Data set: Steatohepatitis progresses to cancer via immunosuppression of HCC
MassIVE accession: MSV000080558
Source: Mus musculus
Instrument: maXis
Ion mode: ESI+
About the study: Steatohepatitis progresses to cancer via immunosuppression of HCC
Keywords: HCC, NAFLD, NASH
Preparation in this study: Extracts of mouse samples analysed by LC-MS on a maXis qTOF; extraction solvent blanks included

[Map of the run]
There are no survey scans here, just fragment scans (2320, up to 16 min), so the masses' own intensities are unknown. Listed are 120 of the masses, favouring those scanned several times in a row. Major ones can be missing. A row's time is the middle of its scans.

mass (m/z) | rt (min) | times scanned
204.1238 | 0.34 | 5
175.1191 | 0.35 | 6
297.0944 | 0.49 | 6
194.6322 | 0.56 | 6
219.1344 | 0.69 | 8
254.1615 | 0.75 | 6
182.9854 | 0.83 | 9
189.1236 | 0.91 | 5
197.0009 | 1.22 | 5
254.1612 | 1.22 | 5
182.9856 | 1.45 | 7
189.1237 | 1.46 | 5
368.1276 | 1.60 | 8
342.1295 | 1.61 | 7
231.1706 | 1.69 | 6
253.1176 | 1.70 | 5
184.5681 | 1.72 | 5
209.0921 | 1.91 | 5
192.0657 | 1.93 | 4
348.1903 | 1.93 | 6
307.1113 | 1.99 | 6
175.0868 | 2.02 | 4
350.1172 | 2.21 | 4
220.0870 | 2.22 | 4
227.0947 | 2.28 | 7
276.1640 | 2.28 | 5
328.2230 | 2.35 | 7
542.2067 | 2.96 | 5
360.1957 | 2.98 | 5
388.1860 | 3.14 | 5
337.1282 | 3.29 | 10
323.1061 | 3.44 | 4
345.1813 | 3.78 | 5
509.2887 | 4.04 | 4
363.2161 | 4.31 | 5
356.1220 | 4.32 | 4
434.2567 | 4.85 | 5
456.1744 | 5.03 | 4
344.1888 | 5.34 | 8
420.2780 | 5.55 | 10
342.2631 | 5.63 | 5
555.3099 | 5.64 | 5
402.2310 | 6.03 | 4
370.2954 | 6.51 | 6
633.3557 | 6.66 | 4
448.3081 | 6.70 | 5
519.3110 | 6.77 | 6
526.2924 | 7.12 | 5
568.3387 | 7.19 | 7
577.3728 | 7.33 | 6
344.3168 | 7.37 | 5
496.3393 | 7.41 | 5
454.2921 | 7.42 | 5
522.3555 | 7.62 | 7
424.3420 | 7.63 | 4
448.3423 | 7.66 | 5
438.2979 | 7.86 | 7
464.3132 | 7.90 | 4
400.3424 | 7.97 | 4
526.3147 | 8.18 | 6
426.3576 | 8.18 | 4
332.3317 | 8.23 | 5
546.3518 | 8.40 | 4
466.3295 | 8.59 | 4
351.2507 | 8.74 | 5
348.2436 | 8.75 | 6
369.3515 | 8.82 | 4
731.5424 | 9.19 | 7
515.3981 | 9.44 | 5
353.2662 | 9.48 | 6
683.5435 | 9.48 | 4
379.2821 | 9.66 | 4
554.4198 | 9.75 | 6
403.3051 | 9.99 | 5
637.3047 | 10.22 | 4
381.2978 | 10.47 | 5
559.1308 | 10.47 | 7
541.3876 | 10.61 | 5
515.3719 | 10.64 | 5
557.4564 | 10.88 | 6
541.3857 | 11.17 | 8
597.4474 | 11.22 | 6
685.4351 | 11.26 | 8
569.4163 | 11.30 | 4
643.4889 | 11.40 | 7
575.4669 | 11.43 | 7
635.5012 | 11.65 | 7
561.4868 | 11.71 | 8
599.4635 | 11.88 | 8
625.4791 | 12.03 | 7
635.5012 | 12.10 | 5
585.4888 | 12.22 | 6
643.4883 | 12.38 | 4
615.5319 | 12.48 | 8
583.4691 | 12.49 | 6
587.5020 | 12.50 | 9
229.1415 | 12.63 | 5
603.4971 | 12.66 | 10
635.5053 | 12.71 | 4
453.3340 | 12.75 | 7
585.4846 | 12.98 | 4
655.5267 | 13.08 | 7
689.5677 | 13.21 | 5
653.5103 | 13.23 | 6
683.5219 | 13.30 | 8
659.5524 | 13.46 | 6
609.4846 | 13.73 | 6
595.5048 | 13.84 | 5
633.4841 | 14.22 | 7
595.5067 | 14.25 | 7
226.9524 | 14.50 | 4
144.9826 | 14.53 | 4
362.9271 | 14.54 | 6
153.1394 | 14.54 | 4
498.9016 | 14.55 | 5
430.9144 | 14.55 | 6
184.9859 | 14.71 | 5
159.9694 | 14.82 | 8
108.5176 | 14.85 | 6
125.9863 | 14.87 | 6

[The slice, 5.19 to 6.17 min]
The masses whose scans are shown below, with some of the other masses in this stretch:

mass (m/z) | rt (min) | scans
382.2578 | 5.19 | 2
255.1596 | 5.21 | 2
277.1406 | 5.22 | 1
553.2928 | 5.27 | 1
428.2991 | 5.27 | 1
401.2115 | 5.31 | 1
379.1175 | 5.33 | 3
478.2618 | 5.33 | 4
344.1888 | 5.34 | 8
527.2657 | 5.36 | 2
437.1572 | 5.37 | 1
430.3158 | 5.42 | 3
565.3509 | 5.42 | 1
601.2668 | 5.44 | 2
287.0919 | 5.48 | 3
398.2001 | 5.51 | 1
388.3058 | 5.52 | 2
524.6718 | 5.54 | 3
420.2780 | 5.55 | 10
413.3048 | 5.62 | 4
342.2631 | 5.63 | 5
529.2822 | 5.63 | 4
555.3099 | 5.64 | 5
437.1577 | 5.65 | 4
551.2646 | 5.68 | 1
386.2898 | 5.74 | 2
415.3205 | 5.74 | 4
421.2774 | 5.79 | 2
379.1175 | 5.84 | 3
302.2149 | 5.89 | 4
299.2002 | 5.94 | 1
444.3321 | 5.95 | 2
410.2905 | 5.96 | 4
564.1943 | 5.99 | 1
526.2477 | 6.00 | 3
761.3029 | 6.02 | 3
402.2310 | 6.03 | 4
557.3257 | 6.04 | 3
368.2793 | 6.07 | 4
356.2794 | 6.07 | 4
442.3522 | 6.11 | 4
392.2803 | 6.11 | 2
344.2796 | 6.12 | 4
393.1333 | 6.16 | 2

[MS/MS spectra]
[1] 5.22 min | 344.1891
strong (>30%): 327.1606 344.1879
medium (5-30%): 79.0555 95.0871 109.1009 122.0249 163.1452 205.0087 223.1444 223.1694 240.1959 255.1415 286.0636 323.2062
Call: Best ion formula, uncertain: C17H30NO4S+. A better scan would help confirm this.
Assigned peaks:
  344.1879 C17H30NO4S+ (precursor)
  327.1606 C17H27O4S+ (NH3 lost)
  255.1415 C14H23O2S+ (C3H7NO2 lost)
  240.1959 C14H26NO2+
  223.1694 C14H23O2+
  122.0249 C6H4NO2+
  109.1009 C8H13+
  95.0871 C7H11+
  79.0555 C6H7+

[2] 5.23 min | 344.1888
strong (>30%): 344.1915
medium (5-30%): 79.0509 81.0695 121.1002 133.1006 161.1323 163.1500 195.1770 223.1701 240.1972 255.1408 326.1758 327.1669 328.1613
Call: Best ion formula, uncertain: C17H30NO4S+. A better scan would help confirm this.

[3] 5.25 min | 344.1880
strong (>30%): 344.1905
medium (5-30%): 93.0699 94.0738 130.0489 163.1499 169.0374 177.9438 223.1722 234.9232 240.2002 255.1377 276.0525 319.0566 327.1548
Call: Best ion formula, uncertain: C17H30NO4S+. A better scan would help confirm this.

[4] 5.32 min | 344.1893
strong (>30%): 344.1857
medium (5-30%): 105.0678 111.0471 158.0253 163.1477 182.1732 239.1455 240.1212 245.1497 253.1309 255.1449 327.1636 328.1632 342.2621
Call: Best ion formula, uncertain: C17H30NO4S+. A better scan would help confirm this.

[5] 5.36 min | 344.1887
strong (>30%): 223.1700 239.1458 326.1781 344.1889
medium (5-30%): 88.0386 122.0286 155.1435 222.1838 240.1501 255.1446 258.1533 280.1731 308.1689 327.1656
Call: Likely formula C17H29NO4S ([M+H]+, ion C17H30NO4S+).
Assigned peaks:
  344.1889 C17H30NO4S+ (precursor)
  327.1656 C17H27O4S+ (NH3 lost)
  326.1781 C17H28NO3S+ (H2O lost)
  308.1689 C17H26NO2S+ (2 H2O lost)
  280.1731 C16H26NOS+ (CH2O2 + H2O lost)
  258.1533 C13H24NO2S+ (C4H6O2 lost)
  239.1458 C14H23OS+
  223.1700 C14H23O2+
  222.1838 C14H24NO+
  155.1435 C10H19O+
  122.0286 C3H8NO2S+
  88.0386 C3H6NO2+

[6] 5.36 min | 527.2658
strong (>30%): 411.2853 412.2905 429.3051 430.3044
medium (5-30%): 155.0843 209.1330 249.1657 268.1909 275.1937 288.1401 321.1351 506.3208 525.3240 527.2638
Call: Best ion formula, uncertain: C27H43O8S+. A better scan would help confirm this. Some main peaks are unassigned, so the spectrum may be mixed.

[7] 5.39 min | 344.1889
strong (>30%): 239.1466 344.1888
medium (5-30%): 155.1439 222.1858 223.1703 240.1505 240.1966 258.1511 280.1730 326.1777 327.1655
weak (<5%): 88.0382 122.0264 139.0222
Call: Likely formula C17H29NO4S ([M+H]+, ion C17H30NO4S+).
Assigned peaks:
  344.1888 C17H30NO4S+ (precursor)
  327.1655 C17H27O4S+ (NH3 lost)
  326.1777 C17H28NO3S+ (H2O lost)
  280.1730 C16H26NOS+ (CH2O2 + H2O lost)
  240.1966 C14H26NO2+
  239.1466 C14H23OS+
  223.1703 C14H23O2+
  222.1858 C14H24NO+
  155.1439 C10H19O+
  139.0222 C7H7OS+
  122.0264 C3H8NO2S+
  88.0382 C3H6NO2+

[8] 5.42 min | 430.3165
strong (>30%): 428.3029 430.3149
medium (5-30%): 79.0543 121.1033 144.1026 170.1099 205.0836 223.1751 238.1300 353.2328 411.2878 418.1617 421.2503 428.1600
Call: Ion formula C23H44NO6+; adduct and structure open. A better scan would help confirm this.

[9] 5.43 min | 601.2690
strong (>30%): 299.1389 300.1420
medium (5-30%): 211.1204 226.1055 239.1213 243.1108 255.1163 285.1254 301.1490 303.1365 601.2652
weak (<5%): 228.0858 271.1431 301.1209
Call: Likely formula C33H36N4O7 ([M+H]+, ion C33H37N4O7+). Class: Tetrapyrroles and derivatives.
Assigned peaks:
  601.2652 C33H37N4O7+ (precursor)
  301.1490 C12H21N4O5+
  299.1389 C17H19N2O3+
  239.1213 C8H19N2O6+
  228.0858 C10H14NO5+

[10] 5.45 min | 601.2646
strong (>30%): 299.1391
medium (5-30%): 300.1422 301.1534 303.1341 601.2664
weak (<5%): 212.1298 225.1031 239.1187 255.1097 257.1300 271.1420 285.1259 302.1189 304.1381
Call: Ion formula C33H37N4O7+; adduct and structure open. Class: Tetrapyrroles and derivatives.
Assigned peaks:
  601.2664 C33H37N4O7+ (precursor)
  303.1341 C16H19N2O4+
  299.1391 C17H19N2O3+

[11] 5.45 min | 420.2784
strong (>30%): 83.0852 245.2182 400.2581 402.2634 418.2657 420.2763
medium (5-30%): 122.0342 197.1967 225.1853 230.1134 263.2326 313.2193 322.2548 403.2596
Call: Best ion formula, uncertain: C24H38NO5+. A better scan would help confirm this. Some main peaks are unassigned, so the spectrum may be mixed.

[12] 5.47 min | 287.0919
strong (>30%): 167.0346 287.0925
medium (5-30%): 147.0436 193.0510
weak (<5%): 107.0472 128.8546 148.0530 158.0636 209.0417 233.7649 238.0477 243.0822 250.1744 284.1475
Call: Tentatively Sakuranetin, COc1cc(O)c2c(c1)OC(c1ccc(O)cc1)CC2=O or a related isomer (C16H14O5, [M+H]+). Class: Flavonoids.
Assigned peaks:
  287.0925 C16H15O5+ (precursor)
  193.0510 C10H9O4+ (C6H6O lost)
  167.0346 C8H7O4+
  147.0436 C9H7O2+
Candidates for C16H14O5 [M+H]+, with the chance of each:
  0.22 Sakuranetin, COc1cc(O)c2c(c1)OC(c1ccc(O)cc1)CC2=O
  0.05 COc1cc(O)c2c(c1)C(=O)CC(c1ccc(O)cc1)O2
  0.04 6,4'-Dihydroxy-7-methoxyflavanone, COc1cc2c(cc1O)C(=O)CC(c1ccc(O)cc1)O2
  0.03 Poriol, Cc1c(O)cc2c(c1O)C(=O)CC(c1ccc(O)cc1)O2
  0.66 something else

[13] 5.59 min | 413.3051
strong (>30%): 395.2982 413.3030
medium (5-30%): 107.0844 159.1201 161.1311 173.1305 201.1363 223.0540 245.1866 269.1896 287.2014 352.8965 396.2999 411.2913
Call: Ion formula C27H41O3+; adduct and structure open.
Assigned peaks:
  413.3030 C27H41O3+ (precursor)
  395.2982 C27H39O2+ (H2O lost)
  287.2014 C19H27O2+
  269.1896 C19H25O+
  173.1305 C13H17+
  161.1311 C12H17+
  107.0844 C8H11+

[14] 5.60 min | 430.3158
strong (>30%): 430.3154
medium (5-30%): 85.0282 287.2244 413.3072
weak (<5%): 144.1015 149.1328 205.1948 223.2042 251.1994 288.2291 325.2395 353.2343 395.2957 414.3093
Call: acylcarnitine; CAR 16:1;O2; C23H43NO6; [M+H]+.
Assigned peaks:
  430.3154 C23H44NO6+ (precursor)
  353.2343 C20H33O5+
  287.2244 C16H31O4+
  251.1994 C16H27O2+
  223.2042 C15H27O+
  205.1948 C15H25+
  149.1328 C11H17+
  144.1015 C7H14NO2+
  85.0282 C4H5O2+

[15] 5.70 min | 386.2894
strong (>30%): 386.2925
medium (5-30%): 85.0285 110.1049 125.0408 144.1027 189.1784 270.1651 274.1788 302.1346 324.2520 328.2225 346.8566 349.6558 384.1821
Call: Lipid: CAR 14:1;O (C21H39NO5, [M+H]+).
Assigned peaks:
  386.2925 C21H40NO5+ (precursor)
  324.2520 C19H34NO3+ (C2H6O2 lost)
  144.1027 C7H14NO2+
  85.0285 C4H5O2+

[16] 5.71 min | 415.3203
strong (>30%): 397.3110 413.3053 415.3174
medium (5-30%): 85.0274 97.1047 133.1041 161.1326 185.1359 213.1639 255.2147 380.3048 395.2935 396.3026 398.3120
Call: Ion formula C27H43O3+; adduct and structure open. Class: Steroids and steroid derivatives.
Assigned peaks:
  415.3174 C27H43O3+ (precursor)
  397.3110 C27H41O2+ (H2O lost)
  213.1639 C16H21+
  161.1326 C12H17+
  85.0274 C4H5O2+

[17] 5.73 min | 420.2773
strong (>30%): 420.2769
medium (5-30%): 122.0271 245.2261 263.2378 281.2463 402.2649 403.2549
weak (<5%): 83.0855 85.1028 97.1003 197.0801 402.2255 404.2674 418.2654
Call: Likely formula C21H41NO5S ([M+H]+, ion C21H42NO5S+).
Assigned peaks:
  420.2769 C21H42NO5S+ (precursor)
  403.2549 C21H39O5S+ (NH3 lost)
  402.2649 C21H40NO4S+ (H2O lost)
  281.2463 C18H33O2+
  263.2378 C18H31O+
  245.2261 C18H29+
  197.0801 C10H13O4+
  122.0271 C3H8NO2S+
  97.1003 C7H13+
  85.1028 C6H13+
  83.0855 C6H11+

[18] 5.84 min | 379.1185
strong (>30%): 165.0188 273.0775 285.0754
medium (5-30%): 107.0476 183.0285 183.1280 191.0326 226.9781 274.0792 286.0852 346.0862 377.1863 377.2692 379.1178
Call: Likely formula C22H18O6 ([M+H]+, ion C22H19O6+). Class: Diarylheptanoids.
Assigned peaks:
  379.1178 C22H19O6+ (precursor)
  285.0754 C16H13O5+ (C6H6O lost)
  273.0775 C15H13O5+
  191.0326 C10H7O4+
  183.0285 C8H7O5+
  165.0188 C8H5O4+
  107.0476 C7H7O+
Candidates for C22H18O6 [M+H]+, with the chance of each:
  0.13 Phelligrin A, O=C1CC(c2ccc(O)cc2)Oc2cc(O)c(Cc3ccccc3O)c(O)c21
  0.04 O=C1CC(c2ccc(O)cc2)Oc2c(Cc3ccccc3O)c(O)cc(O)c21 (in silico)
  0.83 something else

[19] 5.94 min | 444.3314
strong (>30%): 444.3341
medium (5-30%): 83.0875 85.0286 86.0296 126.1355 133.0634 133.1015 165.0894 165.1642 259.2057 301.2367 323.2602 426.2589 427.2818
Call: By mass alone: 165.1642 C12H21+, 133.1015 C10H13+, 85.0286 C4H5O2+.

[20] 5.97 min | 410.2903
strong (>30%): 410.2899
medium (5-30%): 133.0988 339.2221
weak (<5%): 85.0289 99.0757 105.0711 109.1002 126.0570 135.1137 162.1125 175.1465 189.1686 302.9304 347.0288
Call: Level 3: CAR 16:3;O | C23H39NO5 | [M+H]+.
Assigned peaks:
  410.2899 C23H40NO5+ (precursor)
  175.1465 C13H19+
  162.1125 C7H16NO3+
  109.1002 C8H13+
  105.0711 C8H9+
  85.0289 C4H5O2+

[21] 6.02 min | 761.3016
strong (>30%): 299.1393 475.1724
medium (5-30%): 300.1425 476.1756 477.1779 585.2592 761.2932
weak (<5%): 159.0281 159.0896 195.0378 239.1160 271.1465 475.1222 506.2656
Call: Tentatively Bilirubin glucuronide, C=CC1=C(C)C(=Cc2[nH]c(Cc3[nH]c(C=C4NC(=O)C(C)=C4C=C)c(C)c3CCC(=O)O)c(CCC(=O)OC3OC(C(=O)O)C(O)C(O)C3O)c2C)NC1=O or a related isomer (C39H44N4O12, [M+H]+). Class: Tetrapyrroles and derivatives.
Assigned peaks:
  761.2932 C39H45N4O12+ (precursor)
  299.1393 C17H19N2O3+
Candidates for C39H44N4O12 [M+H]+, with the chance of each:
  0.23 Bilirubin glucuronide, C=CC1=C(C)C(=Cc2[nH]c(Cc3[nH]c(C=C4NC(=O)C(C)=C4C=C)c(C)c3CCC(=O)O)c(CCC(=O)OC3OC(C(=O)O)C(O)C(O)C3O)c2C)NC1=O
  0.21 mono(glucosyluronic acid)bilirubin, C=CC1=C(C)C(=Cc2[nH]c(Cc3[nH]c(C=C4NC(=O)C(C)=C4C=C)c(C)c3CCC(=O)OC3OC(C(=O)O)C(O)C(O)C3O)c(CCC(=O)O)c2C)NC1=O
  0.03 C=CC1=C(C)C(=Cc2[nH]c(Cc3[nH]c(C=C4NC(=O)C(C)=C4C=C)c(C)c3CCC(=O)O)c(CCC(=O)OC3C(O)C(O)OC(C(=O)O)C3O)c2C)NC1=O
  0.03 C=CC1=C(C)C(=Cc2[nH]c(Cc3[nH]c(C=C4NC(=O)C(C)=C4C=C)c(C)c3CCC(=O)O)c(CCC(=O)OC3C(O)OC(C(=O)O)C(O)C3O)c2C)NC1=O
  0.50 something else

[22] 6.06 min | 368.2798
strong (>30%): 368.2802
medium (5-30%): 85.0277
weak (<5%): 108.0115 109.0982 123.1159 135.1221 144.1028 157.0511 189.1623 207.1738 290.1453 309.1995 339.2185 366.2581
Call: Ion formula C21H38NO4+; adduct and structure open. Class: Fatty Acyls.
Assigned peaks:
  368.2802 C21H38NO4+ (precursor)
  207.1738 C14H23O+
  189.1623 C14H21+
  144.1028 C7H14NO2+
  123.1159 C9H15+
  85.0277 C4H5O2+

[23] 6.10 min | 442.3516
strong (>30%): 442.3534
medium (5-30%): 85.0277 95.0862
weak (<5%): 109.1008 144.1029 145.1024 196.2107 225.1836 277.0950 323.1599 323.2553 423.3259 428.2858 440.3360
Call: Level 3: CAR 18:1;O | C25H47NO5 | [M+H]+.
Assigned peaks:
  442.3534 C25H48NO5+ (precursor)
  323.2553 C20H35O3+
  225.1836 C14H25O2+
  145.1024 C11H13+
  144.1029 C7H14NO2+
  109.1008 C8H13+
  95.0862 C7H11+
  85.0277 C4H5O2+

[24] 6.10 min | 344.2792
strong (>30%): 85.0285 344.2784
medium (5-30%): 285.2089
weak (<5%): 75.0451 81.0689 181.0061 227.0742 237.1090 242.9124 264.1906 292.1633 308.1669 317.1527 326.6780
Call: Ion formula C19H38NO4+; adduct and structure open. Class: Fatty Acyls.
Assigned peaks:
  344.2784 C19H38NO4+ (precursor)
  85.0285 C4H5O2+
  81.0689 C6H9+
  75.0451 C3H7O2+

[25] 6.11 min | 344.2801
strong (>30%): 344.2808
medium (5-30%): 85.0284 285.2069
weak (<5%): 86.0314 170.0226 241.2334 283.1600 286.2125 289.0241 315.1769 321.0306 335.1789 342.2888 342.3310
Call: Ion formula C19H38NO4+; adduct and structure open. Class: Fatty Acyls.
Assigned peaks:
  344.2808 C19H38NO4+ (precursor)
  285.2069 C16H29O4+ (C3H9N lost)
  85.0284 C4H5O2+

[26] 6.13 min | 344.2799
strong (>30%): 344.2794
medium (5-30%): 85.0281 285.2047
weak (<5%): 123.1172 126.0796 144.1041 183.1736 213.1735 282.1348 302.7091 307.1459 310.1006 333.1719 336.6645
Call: Ion formula C19H38NO4+; adduct and structure open. Class: Fatty Acyls.
Assigned peaks:
  344.2794 C19H38NO4+ (precursor)
  285.2047 C16H29O4+ (C3H9N lost)
  183.1736 C12H23O+
  123.1172 C9H15+
  85.0281 C4H5O2+

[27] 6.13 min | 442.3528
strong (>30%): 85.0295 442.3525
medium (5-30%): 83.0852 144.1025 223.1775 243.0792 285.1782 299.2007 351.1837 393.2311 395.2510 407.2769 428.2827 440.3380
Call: CAR 18:1;O, C25H47NO5, [M+H]+; acylcarnitine by its class-specific fragments.
Assigned peaks:
  442.3525 C25H48NO5+ (precursor)
  144.1025 C7H14NO2+
  85.0295 C4H5O2+
  83.0852 C6H11+

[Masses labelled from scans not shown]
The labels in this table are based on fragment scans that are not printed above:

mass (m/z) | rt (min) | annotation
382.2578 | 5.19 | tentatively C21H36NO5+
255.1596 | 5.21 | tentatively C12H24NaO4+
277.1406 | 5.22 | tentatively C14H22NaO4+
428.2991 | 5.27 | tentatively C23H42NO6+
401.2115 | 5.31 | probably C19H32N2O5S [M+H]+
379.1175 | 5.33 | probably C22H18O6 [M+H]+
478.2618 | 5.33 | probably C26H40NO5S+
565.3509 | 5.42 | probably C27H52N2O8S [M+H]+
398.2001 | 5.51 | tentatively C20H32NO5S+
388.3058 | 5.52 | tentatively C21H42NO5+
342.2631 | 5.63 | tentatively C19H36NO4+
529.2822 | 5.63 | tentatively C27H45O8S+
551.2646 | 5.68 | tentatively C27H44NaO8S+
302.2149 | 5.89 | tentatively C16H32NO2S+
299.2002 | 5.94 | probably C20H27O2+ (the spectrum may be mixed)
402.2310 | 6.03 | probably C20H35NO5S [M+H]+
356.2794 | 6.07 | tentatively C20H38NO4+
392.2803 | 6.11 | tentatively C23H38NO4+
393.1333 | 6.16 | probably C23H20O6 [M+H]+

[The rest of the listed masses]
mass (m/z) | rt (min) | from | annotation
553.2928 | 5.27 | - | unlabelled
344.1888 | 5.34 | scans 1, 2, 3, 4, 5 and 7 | probably C17H29NO4S [M+H]+
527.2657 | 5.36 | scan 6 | tentatively C27H43O8S+ (the spectrum may be mixed)
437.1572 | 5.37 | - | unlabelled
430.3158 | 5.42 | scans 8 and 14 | CAR 16:1;O2, C23H43NO6 [M+H]+
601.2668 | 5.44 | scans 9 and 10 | probably C33H36N4O7 [M+H]+
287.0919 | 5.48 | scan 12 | tentatively Sakuranetin or an isomer, C16H14O5 [M+H]+
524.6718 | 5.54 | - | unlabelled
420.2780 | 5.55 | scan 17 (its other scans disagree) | probably C21H41NO5S [M+H]+
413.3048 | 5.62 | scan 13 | C27H41O3+
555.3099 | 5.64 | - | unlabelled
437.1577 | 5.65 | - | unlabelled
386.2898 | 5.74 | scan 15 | CAR 14:1;O, C21H39NO5 [M+H]+
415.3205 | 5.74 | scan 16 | C27H43O3+
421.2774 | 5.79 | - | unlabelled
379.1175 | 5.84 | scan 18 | probably C22H18O6 [M+H]+
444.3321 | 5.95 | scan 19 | unlabelled
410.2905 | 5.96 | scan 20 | CAR 16:3;O, C23H39NO5 [M+H]+
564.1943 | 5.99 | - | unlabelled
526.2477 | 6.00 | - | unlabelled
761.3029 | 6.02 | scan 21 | tentatively Bilirubin glucuronide or an isomer, C39H44N4O12 [M+H]+
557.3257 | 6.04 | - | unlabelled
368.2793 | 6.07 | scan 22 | C21H38NO4+
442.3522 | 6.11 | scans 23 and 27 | CAR 18:1;O, C25H47NO5 [M+H]+
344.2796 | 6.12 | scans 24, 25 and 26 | C19H38NO4+